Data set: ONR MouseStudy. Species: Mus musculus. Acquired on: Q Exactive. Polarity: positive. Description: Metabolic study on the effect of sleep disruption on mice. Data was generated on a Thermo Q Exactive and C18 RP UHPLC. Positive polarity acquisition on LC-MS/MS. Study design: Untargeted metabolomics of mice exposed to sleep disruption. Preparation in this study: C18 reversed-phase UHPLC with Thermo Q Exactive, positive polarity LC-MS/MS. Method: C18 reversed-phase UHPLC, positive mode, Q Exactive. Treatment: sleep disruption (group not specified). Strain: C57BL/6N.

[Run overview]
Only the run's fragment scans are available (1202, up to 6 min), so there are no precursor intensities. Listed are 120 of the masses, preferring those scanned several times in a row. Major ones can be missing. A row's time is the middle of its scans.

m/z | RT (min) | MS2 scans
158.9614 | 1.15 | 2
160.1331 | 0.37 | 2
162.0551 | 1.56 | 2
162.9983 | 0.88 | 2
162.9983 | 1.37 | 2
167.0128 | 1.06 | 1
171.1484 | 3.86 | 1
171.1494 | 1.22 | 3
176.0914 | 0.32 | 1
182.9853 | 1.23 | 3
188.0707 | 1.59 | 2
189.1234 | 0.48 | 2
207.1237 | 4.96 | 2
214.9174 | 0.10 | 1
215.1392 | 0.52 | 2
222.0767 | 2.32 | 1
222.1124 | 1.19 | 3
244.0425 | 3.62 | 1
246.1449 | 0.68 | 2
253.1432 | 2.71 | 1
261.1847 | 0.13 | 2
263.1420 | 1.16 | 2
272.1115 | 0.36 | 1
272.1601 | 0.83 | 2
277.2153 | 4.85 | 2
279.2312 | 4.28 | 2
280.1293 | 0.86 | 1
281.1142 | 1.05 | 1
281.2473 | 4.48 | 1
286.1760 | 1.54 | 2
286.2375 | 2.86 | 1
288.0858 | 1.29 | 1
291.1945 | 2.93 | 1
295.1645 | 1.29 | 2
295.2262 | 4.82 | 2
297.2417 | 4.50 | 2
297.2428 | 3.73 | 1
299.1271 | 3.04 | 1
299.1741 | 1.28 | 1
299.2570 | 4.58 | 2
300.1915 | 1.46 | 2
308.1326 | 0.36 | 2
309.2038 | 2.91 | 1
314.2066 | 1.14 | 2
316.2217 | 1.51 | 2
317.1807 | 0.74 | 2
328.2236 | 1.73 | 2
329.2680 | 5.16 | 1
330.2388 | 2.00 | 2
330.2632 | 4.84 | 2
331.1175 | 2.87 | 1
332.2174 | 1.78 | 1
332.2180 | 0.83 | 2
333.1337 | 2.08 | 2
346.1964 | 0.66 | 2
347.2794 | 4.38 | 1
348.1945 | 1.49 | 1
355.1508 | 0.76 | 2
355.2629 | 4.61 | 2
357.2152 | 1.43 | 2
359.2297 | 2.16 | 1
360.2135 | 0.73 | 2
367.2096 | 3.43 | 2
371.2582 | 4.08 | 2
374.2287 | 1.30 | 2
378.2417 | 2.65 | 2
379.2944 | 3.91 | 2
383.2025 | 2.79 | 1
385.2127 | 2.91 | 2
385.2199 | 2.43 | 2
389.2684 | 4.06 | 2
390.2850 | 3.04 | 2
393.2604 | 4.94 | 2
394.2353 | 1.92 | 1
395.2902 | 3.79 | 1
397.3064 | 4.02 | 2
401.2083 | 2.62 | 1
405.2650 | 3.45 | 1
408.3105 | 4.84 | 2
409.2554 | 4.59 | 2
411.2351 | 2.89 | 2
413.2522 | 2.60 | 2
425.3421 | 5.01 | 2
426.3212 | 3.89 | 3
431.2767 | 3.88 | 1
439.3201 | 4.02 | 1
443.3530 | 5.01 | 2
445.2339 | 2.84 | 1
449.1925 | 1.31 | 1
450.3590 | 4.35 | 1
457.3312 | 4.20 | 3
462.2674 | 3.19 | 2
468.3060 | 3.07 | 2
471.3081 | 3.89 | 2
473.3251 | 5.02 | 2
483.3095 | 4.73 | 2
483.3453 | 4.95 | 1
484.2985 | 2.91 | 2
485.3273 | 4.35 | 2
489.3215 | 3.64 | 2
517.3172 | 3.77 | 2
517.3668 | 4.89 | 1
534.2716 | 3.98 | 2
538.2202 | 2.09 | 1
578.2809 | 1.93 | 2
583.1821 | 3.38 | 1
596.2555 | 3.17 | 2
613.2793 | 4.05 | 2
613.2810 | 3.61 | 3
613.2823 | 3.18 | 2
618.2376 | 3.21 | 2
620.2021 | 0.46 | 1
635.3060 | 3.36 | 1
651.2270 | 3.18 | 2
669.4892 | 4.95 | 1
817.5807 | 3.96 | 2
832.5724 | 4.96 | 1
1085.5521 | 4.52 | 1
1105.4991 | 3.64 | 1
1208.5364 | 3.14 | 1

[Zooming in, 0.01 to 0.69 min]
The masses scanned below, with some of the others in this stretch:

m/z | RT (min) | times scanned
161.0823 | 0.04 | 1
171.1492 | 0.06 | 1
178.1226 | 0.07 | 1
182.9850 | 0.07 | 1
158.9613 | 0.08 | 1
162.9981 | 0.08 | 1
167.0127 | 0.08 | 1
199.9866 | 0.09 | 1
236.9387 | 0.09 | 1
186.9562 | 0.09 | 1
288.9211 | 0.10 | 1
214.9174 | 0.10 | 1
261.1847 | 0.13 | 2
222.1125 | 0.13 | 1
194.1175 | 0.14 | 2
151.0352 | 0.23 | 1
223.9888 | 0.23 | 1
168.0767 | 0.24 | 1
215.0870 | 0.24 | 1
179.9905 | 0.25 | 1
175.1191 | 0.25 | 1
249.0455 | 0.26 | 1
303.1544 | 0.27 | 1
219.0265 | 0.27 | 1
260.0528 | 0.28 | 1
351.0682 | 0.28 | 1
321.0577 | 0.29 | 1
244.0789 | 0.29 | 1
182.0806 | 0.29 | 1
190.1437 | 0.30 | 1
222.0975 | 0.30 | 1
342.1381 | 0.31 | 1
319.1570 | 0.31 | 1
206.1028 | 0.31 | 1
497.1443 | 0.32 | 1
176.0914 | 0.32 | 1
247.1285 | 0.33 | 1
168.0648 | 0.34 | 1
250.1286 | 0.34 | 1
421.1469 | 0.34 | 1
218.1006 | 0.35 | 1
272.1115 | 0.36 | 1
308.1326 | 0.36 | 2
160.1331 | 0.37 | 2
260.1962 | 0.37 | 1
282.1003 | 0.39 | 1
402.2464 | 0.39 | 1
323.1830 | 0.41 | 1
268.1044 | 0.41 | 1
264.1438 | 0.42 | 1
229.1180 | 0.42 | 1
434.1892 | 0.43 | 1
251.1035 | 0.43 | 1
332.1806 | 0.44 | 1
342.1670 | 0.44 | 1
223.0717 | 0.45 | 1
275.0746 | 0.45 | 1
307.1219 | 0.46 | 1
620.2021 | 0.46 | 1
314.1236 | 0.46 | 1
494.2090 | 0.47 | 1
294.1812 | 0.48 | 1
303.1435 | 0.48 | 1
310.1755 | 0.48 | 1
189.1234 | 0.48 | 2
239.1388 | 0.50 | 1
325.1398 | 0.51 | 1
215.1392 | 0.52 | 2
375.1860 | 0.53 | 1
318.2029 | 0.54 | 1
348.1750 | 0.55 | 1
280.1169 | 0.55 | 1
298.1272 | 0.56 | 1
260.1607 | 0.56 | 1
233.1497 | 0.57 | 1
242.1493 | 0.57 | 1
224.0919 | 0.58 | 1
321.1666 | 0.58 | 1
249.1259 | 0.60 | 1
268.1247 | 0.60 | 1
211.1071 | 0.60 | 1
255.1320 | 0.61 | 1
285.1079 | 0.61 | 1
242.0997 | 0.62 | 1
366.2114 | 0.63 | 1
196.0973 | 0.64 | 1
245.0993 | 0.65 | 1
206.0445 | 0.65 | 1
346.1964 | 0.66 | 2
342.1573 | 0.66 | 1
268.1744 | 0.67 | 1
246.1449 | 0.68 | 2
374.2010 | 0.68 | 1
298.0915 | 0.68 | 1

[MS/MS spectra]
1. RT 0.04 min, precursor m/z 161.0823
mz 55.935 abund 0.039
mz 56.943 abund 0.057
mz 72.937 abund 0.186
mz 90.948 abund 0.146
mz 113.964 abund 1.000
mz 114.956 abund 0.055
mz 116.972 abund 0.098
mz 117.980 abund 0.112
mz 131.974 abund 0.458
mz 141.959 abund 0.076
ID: Likely inorganic or metal-containing ion.

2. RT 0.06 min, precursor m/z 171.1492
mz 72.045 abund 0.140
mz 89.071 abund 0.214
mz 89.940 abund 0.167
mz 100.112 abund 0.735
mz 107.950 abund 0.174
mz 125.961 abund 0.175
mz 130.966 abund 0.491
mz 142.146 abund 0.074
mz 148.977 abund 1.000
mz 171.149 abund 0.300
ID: Ion C9H19N2O+, likely [M+H]+ of C9H18N2O; structure open. Much of the strong signal is not assigned to this ion.

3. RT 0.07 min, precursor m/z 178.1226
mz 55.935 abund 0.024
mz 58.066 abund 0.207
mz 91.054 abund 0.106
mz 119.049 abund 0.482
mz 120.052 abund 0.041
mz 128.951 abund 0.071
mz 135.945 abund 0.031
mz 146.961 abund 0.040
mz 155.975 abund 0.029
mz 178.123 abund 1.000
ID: [M]+ of C11H16NO; a weak lead is trimethyl(phenacyl)azanium, C[N+](C)(C)CC(=O)c1ccccc1 or something close to it.
Possible structures for C11H16NO [M]+ (probability): trimethyl(phenacyl)azanium, C[N+](C)(C)CC(=O)c1ccccc1 0.44; other 0.56
Peaks: 58.066 C3H8N+; 91.054 C7H7+ (loss of C4H9NO); 119.049 C8H7O+ (loss of C3H9N); 178.123 C11H16NO+ precursor

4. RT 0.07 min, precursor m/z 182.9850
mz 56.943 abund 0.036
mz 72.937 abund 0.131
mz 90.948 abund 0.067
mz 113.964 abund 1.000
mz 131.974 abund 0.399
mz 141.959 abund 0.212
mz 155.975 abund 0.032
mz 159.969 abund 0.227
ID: Likely inorganic or metal-containing ion.

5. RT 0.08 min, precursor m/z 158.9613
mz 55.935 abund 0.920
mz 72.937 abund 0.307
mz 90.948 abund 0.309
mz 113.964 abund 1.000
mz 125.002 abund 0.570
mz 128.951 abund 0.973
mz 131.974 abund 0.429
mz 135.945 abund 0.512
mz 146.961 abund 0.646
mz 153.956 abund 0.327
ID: Likely salt cluster ion.

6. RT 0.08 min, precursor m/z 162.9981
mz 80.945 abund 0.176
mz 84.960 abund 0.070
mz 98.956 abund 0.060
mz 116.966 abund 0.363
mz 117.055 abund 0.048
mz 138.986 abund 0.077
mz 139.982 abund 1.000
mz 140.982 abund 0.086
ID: Likely inorganic or metal-containing ion.

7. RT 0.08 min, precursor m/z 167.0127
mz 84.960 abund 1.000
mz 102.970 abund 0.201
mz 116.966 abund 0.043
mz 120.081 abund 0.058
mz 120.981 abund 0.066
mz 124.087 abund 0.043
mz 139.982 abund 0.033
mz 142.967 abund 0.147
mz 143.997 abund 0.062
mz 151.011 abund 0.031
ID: Likely calcium adduct ion: CaC5H7N2O2+.

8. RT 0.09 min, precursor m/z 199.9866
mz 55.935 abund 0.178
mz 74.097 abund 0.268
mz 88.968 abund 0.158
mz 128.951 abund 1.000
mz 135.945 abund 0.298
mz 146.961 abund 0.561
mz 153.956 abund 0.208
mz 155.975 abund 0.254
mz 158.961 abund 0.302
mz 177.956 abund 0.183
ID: Likely inorganic or metal-containing ion.

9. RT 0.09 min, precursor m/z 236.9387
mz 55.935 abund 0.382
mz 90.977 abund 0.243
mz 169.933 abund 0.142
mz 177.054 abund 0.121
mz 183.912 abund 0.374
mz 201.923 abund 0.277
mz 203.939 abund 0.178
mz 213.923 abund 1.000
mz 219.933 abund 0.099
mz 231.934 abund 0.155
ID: Likely inorganic or metal-containing ion.

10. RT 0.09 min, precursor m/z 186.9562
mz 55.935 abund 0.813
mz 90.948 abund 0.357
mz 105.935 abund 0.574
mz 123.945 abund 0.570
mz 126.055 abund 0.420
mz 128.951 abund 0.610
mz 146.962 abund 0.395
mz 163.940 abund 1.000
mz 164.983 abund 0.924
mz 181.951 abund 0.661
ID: Likely inorganic or metal-containing ion.

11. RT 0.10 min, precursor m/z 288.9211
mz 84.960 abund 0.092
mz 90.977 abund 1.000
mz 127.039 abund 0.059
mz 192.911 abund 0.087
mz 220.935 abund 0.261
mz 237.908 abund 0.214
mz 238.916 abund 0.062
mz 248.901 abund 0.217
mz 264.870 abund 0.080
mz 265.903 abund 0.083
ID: Likely inorganic or metal-containing ion.

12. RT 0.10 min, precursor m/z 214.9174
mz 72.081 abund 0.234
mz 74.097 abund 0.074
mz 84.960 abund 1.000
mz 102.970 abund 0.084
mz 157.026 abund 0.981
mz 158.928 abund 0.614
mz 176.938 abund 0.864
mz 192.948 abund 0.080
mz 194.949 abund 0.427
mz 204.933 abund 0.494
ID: Likely inorganic or metal-containing ion.

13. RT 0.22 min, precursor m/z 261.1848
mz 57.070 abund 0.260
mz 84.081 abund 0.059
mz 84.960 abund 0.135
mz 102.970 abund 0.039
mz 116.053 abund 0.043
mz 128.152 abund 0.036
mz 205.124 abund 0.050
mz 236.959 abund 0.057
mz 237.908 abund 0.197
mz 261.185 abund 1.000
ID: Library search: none. No formula scored well. Mass differences fit C4H8 to 205.124. Low-mass fragments fit 84.081 C5H10N+, 57.070 C4H9+.

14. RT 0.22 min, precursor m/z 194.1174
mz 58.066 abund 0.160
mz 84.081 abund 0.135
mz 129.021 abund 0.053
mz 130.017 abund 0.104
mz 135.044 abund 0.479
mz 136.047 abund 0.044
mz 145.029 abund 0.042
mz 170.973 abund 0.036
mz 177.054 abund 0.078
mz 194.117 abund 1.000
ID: Ion C11H16NO2+, likely [M+H]+ of C11H15NO2; structure open.
Peaks: 58.066 C3H8N+; 84.081 C5H10N+; 135.044 C8H7O2+ (loss of C3H9N); 194.117 C11H16NO2+ precursor

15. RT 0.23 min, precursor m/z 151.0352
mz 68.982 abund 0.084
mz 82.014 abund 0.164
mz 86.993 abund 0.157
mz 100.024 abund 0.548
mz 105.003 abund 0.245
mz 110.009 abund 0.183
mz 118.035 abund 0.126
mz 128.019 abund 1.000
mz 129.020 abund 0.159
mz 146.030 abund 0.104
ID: Likely magnesium adduct ion: MgC5H7N2O2+.

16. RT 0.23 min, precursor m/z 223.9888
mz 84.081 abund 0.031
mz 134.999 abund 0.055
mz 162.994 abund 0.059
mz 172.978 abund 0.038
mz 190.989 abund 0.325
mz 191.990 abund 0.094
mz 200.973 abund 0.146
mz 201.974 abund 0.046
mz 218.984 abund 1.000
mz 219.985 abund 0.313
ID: Likely metal adduct ion.

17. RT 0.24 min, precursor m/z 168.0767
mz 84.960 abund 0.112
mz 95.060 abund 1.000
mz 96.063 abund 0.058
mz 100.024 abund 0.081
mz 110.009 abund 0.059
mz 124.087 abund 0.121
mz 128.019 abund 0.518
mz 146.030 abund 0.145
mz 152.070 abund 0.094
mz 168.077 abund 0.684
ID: Likely Spinacine, O=C(O)C1Cc2[nH]cnc2CN1 (C7H9N3O2, [M+H]+). Likely class: Carboxylic acids and derivatives.
Possible structures for C7H9N3O2 [M+H]+ (probability): Spinacine, O=C(O)C1Cc2[nH]cnc2CN1 0.83; other 0.17
Peaks: 95.060 C5H7N2+ (loss of C2H3NO2); 124.087 C6H10N3+ (loss of CO2); 168.077 C7H10N3O2+ precursor

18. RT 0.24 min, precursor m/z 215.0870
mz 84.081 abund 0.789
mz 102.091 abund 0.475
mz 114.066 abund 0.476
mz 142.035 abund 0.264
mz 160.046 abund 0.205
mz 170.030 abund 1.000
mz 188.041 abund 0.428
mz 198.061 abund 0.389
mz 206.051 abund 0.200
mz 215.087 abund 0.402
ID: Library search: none. No formula scored well. Mass differences fit NH3 to 198.061, C2H7N to 170.030.

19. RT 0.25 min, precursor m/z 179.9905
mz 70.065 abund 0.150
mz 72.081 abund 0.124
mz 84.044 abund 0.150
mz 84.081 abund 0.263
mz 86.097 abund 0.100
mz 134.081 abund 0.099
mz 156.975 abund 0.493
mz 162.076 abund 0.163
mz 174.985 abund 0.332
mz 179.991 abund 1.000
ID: Best ion formula, uncertain: C5H3NNaO5+. May be an in-source fragment. Much of the strong signal is not assigned to this ion.

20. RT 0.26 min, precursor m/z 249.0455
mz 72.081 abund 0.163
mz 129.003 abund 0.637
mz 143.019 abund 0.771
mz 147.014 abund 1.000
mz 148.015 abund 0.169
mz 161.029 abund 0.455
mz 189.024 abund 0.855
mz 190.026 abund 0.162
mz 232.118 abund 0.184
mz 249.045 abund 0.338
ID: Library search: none. Formula candidates: C6H9N4O7+ 0.13. Mass differences fit C2H4O2 to 189.024.

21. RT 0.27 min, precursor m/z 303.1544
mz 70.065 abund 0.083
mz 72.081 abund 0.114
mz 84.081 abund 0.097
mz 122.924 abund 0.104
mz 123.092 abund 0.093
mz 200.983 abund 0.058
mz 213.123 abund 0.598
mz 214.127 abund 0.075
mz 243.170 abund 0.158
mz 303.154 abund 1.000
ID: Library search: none. Formula candidates: C13H23N2O6+ 0.77. Top candidate: [M+H]+ of C13H22N2O6. Assuming C13H23N2O6+: peaks explained: 213.123 C10H17N2O3+, 123.092 C7H11N2+, 84.081 C5H10N+, 72.081 C4H10N+, 70.065 C4H8N+. Mass differences fit C6H12O6 to 123.092.

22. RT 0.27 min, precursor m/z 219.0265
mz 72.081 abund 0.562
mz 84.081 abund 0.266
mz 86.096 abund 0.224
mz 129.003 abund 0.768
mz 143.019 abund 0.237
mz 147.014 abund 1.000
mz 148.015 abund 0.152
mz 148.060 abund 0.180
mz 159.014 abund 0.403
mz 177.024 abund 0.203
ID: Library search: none. No formula scored well.

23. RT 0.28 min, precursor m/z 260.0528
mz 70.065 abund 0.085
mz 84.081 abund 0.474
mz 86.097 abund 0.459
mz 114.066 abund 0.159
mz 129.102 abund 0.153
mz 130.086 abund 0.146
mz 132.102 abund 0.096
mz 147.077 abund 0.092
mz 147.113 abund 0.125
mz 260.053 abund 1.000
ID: Best ion formula, uncertain: C8H15KNO6+. Another ion of the same compound would help confirm this.
Peaks: 70.065 C4H8N+; 84.081 C5H10N+; 86.097 C5H12N+; 130.086 C6H12NO2+; 132.102 C6H14NO2+; 260.053 C8H15KNO6+ precursor

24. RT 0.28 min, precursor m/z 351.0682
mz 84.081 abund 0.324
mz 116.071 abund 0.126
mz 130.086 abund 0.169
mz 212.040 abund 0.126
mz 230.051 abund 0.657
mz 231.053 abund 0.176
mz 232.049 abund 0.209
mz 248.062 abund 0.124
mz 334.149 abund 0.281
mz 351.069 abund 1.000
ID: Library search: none. No formula scored well. Low-mass fragments fit 116.071 C5H10NO2+, 84.081 C5H10N+.

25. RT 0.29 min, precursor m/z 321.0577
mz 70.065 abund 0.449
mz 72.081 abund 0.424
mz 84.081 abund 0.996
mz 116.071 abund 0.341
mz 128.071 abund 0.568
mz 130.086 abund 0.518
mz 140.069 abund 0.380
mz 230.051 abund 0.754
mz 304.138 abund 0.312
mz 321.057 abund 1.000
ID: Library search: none. No formula scored well. Low-mass fragments fit 116.071 C5H10NO2+, 84.081 C5H10N+, 72.081 C4H10N+, 70.065 C4H8N+.

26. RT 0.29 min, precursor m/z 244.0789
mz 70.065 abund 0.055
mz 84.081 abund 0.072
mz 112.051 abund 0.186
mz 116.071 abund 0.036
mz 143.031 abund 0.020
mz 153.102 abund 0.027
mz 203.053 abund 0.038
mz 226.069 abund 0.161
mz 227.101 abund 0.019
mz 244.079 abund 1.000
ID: [M+Na]+ of C8H15NO6; a weak lead is N-acetylglucosamine, CC(=O)NC1C(O)OC(CO)C(O)C1O or something close to it.
Possible structures for C8H15NO6 [M+Na]+ (probability): N-acetylglucosamine, CC(=O)NC1C(O)OC(CO)C(O)C1O 0.35; N-Acetyl-D-Mannosamine, CC(=O)NC(C=O)C(O)C(O)C(O)CO 0.12; other 0.53
Peaks: 70.065 C4H8N+; 84.081 C5H10N+; 116.071 C5H10NO2+; 143.031 C4H8NaO4+; 203.053 C6H12NaO6+ (loss of C2H3N); 226.069 C8H13NNaO5+ (loss of H2O); 244.079 C8H15NNaO6+ precursor

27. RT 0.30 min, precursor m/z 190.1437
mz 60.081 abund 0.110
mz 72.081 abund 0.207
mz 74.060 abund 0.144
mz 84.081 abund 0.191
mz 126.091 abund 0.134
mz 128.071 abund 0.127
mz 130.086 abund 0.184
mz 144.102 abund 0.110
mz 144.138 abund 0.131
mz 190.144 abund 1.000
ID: Ion C9H20NO3+, likely [M+H]+ of C9H19NO3; structure open.
Peaks: 60.081 C3H10N+; 72.081 C4H10N+; 74.060 C3H8NO+; 84.081 C5H10N+; 126.091 C7H12NO+; 128.071 C6H10NO2+; 130.086 C6H12NO2+ (loss of C3H8O); 144.102 C7H14NO2+ (loss of C2H6O); 144.138 C8H18NO+ (loss of CH2O2); 190.144 C9H20NO3+ precursor

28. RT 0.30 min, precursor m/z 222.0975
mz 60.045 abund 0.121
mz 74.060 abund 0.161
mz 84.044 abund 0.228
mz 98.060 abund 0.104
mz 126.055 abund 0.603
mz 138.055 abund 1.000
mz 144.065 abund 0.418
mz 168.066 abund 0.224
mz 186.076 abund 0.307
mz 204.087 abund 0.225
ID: Elutes with scan 26, and together they fit one molecule, C8H15NO6, as [M+Na]+ there and [M+H]+ here. [M+H]+ of C8H15NO6; probably N-acetylglucosamine, CC(=O)NC1C(O)OC(CO)C(O)C1O or a near isomer.
Peaks: 60.045 C2H6NO+; 74.060 C3H8NO+; 84.044 C4H6NO+; 98.060 C5H8NO+; 126.055 C6H8NO2+; 138.055 C7H8NO2+; 144.065 C6H10NO3+ (loss of C2H6O3); 168.066 C8H10NO3+ (loss of 3 H2O); 186.076 C8H12NO4+ (loss of 2 H2O); 204.087 C8H14NO5+ (loss of H2O)

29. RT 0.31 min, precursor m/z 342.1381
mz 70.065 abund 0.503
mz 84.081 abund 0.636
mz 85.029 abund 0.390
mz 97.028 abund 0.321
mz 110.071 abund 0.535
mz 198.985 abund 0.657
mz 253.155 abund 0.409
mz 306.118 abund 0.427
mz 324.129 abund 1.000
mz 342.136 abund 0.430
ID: Ion C12H24NO10+, likely [M+H]+ of C12H23NO10; structure open. A better scan would help confirm this.
Peaks: 70.065 C4H8N+; 84.081 C5H10N+; 85.029 C4H5O2+; 97.028 C5H5O2+; 306.118 C12H20NO8+ (loss of 2 H2O); 324.129 C12H22NO9+ (loss of H2O); 342.136 C12H24NO10+ precursor

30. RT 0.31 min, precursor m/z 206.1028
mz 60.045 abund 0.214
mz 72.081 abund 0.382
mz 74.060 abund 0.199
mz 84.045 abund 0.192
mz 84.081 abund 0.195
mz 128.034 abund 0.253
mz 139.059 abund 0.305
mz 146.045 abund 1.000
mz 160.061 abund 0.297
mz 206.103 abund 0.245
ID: Ion C8H16NO5+, likely [M+H]+ of C8H15NO5; structure open.
Peaks: 60.045 C2H6NO+; 72.081 C4H10N+; 74.060 C3H8NO+; 84.045 C4H6NO+; 84.081 C5H10N+; 128.034 C5H6NO3+; 146.045 C5H8NO4+ (loss of C3H8O); 160.061 C6H10NO4+ (loss of C2H6O); 206.103 C8H16NO5+ precursor

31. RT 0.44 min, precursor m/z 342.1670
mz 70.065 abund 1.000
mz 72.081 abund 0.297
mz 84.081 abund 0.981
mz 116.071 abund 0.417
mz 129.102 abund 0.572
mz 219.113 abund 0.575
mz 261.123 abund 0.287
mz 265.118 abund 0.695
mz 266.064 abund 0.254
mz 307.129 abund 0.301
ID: Likely metal adduct ion.

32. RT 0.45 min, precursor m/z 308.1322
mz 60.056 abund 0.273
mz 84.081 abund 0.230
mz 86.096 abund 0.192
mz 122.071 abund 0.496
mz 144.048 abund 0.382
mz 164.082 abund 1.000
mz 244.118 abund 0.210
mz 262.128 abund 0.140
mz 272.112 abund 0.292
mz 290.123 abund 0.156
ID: Best ion formula, uncertain: C12H22NO8+. A better scan would help confirm this.

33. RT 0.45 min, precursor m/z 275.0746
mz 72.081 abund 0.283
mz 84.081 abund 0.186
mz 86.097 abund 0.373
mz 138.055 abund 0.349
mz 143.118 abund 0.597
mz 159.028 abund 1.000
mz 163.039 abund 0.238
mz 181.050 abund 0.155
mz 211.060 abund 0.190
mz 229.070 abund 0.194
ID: Ion C10H12N4NaO4+, likely [M+Na]+ of C10H12N4O4; structure open. A better scan would help confirm this.
Possible structures for C10H12N4O4 [M+Na]+ (probability): Deoxyinosine, O=c1[nH]cnc2c1ncn2C1CC(O)C(CO)O1 0.23; other 0.77
Peaks: 72.081 C4H10N+; 84.081 C5H10N+; 138.055 C7H8NO2+; 159.028 C5H4N4NaO+; 211.060 C9H8N4NaO+ (loss of CH2O2 + H2O); 229.070 C9H10N4NaO2+ (loss of CH2O2)

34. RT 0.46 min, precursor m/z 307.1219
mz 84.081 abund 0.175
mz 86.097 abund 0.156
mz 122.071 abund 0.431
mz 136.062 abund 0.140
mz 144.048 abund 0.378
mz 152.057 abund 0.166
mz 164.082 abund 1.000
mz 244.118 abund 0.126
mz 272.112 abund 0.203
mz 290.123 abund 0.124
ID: Ion C14H19N4O2S+, likely [M]+ of C14H19N4O2S; structure open.
Possible structures for C14H19N4O2S [M]+ (probability): CC(=O)Nc1nc(C)ncc1C[n+]1csc(CCO)c1C (in silico) 0.16; CC(=O)OCCc1sc[n+](Cc2cnc(C)nc2N)c1C 0.08; CC(=O)Nc1ccc(C[n+]2csc(CCO)c2C)c(N)n1 0.05; other 0.71
Peaks: 84.081 C5H10N+; 86.097 C5H12N+; 122.071 C6H8N3+; 144.048 C6H10NOS+; 152.057 C7H8N2O2+•; 164.082 C8H10N3O+

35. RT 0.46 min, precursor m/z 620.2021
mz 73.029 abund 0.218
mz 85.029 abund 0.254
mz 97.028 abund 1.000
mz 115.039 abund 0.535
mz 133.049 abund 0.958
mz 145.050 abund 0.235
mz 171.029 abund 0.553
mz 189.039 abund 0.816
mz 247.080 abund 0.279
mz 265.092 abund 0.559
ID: Ion C22H38NO19+, likely [M+NH4]+ of C22H34O19; structure open.
Possible structures for C22H34O19 [M+NH4]+ (probability): Ribocitrin, O=C(O)CCC(CC(=O)O)(OC1OC(CO)C(OC2OC(CO)C(O)C2OC2OC(CO)C(O)C2O)C1O)C(=O)O 0.43; O=C(O)CCC(CC(=O)O)(OC1OC(CO)C(OC2OC(CO)C(O)C2O)C1OC1OC(CO)C(O)C1O)C(=O)O 0.11; other 0.46
Peaks: 73.029 C3H5O2+; 85.029 C4H5O2+; 97.028 C5H5O2+; 115.039 C5H7O3+; 133.049 C5H9O4+; 145.050 C6H9O4+; 171.029 C7H7O5+; 189.039 C7H9O6+; 247.080 C10H15O7+; 265.092 C10H17O8+

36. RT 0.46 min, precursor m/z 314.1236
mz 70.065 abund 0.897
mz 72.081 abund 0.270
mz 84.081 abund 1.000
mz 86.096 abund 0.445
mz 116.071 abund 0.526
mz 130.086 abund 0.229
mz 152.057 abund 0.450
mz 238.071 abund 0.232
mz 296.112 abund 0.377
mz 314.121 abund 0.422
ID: Best ion formula, uncertain: C14H20NO7+.
Peaks: 70.065 C4H8N+; 72.081 C4H10N+; 84.081 C5H10N+; 86.096 C5H12N+; 116.071 C5H10NO2+; 130.086 C6H12NO2+; 238.071 C11H12NO5+ (loss of C3H8O2); 296.112 C14H18NO6+ (loss of H2O); 314.121 C14H20NO7+ precursor

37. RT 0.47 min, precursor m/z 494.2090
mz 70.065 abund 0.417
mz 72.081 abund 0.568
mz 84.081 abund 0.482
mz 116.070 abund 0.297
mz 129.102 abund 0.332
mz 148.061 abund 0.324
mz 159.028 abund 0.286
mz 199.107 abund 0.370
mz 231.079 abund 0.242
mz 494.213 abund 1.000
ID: Best ion formula, uncertain: C18H32N5O11+. Another ion of the same compound would help confirm this.
Peaks: 70.065 C4H8N+; 72.081 C4H10N+; 84.081 C5H10N+; 116.070 C5H10NO2+; 129.102 C6H13N2O+; 148.061 C5H10NO4+; 159.028 C6H7O5+; 199.107 C9H15N2O3+; 494.213 C18H32N5O11+ precursor

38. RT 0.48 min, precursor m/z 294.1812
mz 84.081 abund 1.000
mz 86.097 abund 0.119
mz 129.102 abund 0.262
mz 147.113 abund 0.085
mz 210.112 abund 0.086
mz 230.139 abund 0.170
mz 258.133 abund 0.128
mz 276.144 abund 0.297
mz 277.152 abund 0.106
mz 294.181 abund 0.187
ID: [M+H]+ of C15H23N3O3; a weak lead is Lysylphenylalanine, NCCCCC(N)C(=O)NC(Cc1ccccc1)C(=O)O or something close to it.
Peaks: 84.081 C5H10N+; 86.097 C5H12N+; 129.102 C6H13N2O+; 147.113 C6H15N2O2+; 210.112 C11H16NO3+ (loss of C4H8N2); 294.181 C15H24N3O3+ precursor

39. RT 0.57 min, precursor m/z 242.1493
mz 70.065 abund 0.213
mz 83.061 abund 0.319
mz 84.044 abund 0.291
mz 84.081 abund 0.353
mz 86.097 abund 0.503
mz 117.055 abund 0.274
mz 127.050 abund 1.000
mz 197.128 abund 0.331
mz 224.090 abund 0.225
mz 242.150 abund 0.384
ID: Ion formula C11H20N3O3+; adduct and structure open.
Possible structures (probability): CCC(C)C(NC(=O)C1CCC(N)=N1)C(=O)O as [M+H]+ (in silico) 0.15; Gln-Ile, CCC(C)C(NC(=O)C(N)CCC(N)=O)C(=O)O as [M+H-H2O]+ 0.08; CC(C)CC1NC(=O)C(CCC(N)=O)NC1=O as [M+H]+ 0.05; other 0.72
Peaks: 70.065 C4H8N+; 83.061 C4H7N2+; 84.044 C4H6NO+; 84.081 C5H10N+; 86.097 C5H12N+; 117.055 C5H9O3+; 127.050 C5H7N2O2+; 197.128 C10H17N2O2+ (loss of CH3NO); 242.150 C11H20N3O3+ precursor

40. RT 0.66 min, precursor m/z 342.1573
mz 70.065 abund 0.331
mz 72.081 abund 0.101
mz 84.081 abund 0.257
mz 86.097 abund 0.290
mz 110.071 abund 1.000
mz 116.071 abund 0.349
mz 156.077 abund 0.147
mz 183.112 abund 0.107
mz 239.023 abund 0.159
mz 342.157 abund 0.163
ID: Ion formula C17H20N5O3+; adduct and structure open.
Peaks: 70.065 C4H8N+; 72.081 C4H10N+; 84.081 C5H10N+; 86.097 C5H12N+; 110.071 C5H8N3+; 116.071 C5H10NO2+; 156.077 C6H10N3O2+; 183.112 C9H15N2O2+; 342.157 C17H20N5O3+ precursor

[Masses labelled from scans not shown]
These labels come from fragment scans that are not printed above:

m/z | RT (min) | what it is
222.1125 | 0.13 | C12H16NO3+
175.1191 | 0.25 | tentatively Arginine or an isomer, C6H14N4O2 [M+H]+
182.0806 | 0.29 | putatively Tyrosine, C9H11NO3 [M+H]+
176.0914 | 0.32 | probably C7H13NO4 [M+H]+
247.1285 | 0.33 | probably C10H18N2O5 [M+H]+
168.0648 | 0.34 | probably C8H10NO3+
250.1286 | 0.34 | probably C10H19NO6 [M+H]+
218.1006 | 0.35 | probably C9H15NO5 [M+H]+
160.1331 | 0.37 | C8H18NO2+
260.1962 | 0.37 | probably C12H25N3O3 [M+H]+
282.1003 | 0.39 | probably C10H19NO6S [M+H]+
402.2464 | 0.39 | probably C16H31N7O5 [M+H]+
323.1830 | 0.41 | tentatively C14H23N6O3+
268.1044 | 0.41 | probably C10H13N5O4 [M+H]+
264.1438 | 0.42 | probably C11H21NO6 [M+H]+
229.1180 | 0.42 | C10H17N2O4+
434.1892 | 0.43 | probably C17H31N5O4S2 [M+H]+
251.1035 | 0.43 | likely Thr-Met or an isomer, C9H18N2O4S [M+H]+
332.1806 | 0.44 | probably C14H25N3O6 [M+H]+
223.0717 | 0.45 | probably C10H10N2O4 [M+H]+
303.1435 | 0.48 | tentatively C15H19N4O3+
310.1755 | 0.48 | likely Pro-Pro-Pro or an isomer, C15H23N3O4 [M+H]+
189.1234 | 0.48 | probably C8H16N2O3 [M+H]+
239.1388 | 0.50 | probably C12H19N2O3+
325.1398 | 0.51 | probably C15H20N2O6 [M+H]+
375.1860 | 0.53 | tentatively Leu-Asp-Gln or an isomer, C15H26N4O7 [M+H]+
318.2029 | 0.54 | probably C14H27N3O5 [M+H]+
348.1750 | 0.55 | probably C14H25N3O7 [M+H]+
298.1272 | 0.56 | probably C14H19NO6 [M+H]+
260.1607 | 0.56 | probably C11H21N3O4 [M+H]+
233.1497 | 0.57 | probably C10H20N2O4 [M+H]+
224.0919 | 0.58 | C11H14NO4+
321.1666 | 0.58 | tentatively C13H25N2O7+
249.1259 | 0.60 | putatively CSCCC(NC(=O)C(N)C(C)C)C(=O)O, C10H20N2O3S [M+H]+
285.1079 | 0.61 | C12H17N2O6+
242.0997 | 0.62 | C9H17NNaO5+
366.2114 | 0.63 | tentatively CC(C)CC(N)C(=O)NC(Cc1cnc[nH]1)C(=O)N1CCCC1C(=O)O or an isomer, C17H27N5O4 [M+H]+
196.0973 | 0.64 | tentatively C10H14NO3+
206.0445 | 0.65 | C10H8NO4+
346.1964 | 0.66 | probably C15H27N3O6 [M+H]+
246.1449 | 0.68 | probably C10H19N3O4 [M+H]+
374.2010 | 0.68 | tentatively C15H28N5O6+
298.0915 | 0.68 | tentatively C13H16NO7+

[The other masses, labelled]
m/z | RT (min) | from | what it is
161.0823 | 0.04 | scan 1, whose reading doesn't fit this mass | unknown
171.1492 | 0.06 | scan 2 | probably C9H18N2O [M+H]+ (the spectrum may be mixed)
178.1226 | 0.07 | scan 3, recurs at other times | tentatively trimethyl(phenacyl)azanium or an isomer, C11H16NO [M]+ (perhaps background, or a peak's tail)
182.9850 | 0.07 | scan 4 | probably an inorganic or metal-containing ion
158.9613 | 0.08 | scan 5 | probably a salt cluster ion
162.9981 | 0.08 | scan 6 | probably an inorganic or metal-containing ion
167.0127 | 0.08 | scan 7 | probably a calcium adduct ion
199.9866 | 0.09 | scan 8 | probably an inorganic or metal-containing ion
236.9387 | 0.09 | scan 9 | probably an inorganic or metal-containing ion
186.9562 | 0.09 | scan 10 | probably an inorganic or metal-containing ion
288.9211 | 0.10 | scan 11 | probably an inorganic or metal-containing ion
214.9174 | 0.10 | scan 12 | probably an inorganic or metal-containing ion
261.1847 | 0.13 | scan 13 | unknown
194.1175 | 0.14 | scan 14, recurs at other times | probably C11H15NO2 [M+H]+ (perhaps background, or a peak's tail)
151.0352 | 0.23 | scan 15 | probably a magnesium adduct ion
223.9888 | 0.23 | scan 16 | probably a metal adduct ion
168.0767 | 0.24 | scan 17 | likely Spinacine, C7H9N3O2 [M+H]+
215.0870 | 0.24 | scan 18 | unknown
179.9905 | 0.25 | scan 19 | tentatively C5H3NNaO5+ (the spectrum may be mixed)
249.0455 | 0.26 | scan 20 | unknown
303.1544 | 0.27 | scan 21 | unknown
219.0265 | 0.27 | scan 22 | unknown
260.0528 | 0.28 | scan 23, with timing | probably [M+K]+ of the molecule that gives 222.0975 (likely N-acetylglucosamine or an isomer)
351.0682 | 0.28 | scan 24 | unknown
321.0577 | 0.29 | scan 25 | unknown
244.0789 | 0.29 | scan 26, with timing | probably [M+Na]+ of the molecule that gives 222.0975 (likely N-acetylglucosamine or an isomer)
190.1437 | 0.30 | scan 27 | probably C9H19NO3 [M+H]+
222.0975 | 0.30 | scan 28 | likely N-acetylglucosamine or an isomer, C8H15NO6 [M+H]+
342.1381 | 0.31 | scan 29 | probably C12H23NO10 [M+H]+
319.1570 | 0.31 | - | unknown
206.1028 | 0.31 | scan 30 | probably C8H15NO5 [M+H]+
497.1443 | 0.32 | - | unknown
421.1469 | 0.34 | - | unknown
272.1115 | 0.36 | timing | probably [M+Na]+ of the molecule that gives 250.1286 (C10H19NO6)
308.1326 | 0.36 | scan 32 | tentatively C12H22NO8+
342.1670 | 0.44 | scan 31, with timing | probably [M+NH4]+ of the molecule that gives 325.1398 (C15H20N2O6)
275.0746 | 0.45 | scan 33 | probably C10H12N4O4 [M+Na]+
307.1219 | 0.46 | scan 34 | probably C14H19N4O2S [M]+
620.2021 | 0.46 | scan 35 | probably C22H34O19 [M+NH4]+
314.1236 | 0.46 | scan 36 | tentatively C14H20NO7+
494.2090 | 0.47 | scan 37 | tentatively C18H32N5O11+
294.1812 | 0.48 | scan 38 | tentatively Lysylphenylalanine or an isomer, C15H23N3O3 [M+H]+
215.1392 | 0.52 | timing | probably [M+H-H2O]+ of the molecule that gives 233.1497 (C10H20N2O4)
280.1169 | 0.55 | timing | probably [M+H-H2O]+ of the molecule that gives 298.1272 (C14H19NO6)
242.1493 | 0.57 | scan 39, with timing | probably [M+H-H2O]+ of the molecule that gives 260.1607 (C11H21N3O4)
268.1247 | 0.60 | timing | probably [M+Na]+ of the molecule that gives 246.1449 (C10H19N3O4)
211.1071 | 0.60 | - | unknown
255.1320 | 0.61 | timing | probably [M+Na]+ of the molecule that gives 233.1497 (C10H20N2O4)
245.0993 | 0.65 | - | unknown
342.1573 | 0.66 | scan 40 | C17H20N5O3+
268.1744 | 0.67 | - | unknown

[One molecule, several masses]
- At 0.30 min, 3 masses probably come from one molecule, likely N-acetylglucosamine or an isomer (C8H15NO6): 222.0975 [M+H]+, 244.0789 [M+Na]+ and 260.0528 [M+K]+.
- At 0.34 min, 2 masses probably come from one molecule, C10H19NO6: 250.1286 [M+H]+ and 272.1115 [M+Na]+.
- At 0.51 min, 2 masses probably come from one molecule, C15H20N2O6: 325.1398 [M+H]+ and 342.1670 [M+NH4]+.
- At 0.56 min, 2 masses probably come from one molecule, C14H19NO6: 298.1272 [M+H]+ and 280.1169 [M+H-H2O]+.
- At 0.56 min, 2 masses probably come from one molecule, C11H21N3O4: 260.1607 [M+H]+ and 242.1493 [M+H-H2O]+.
- At 0.57 min, 3 masses probably come from one molecule, C10H20N2O4: 233.1497 [M+H]+, 255.1320 [M+Na]+ and 215.1392 [M+H-H2O]+.
- At 0.68 min, 2 masses probably come from one molecule, C10H19N3O4: 246.1449 [M+H]+ and 268.1247 [M+Na]+.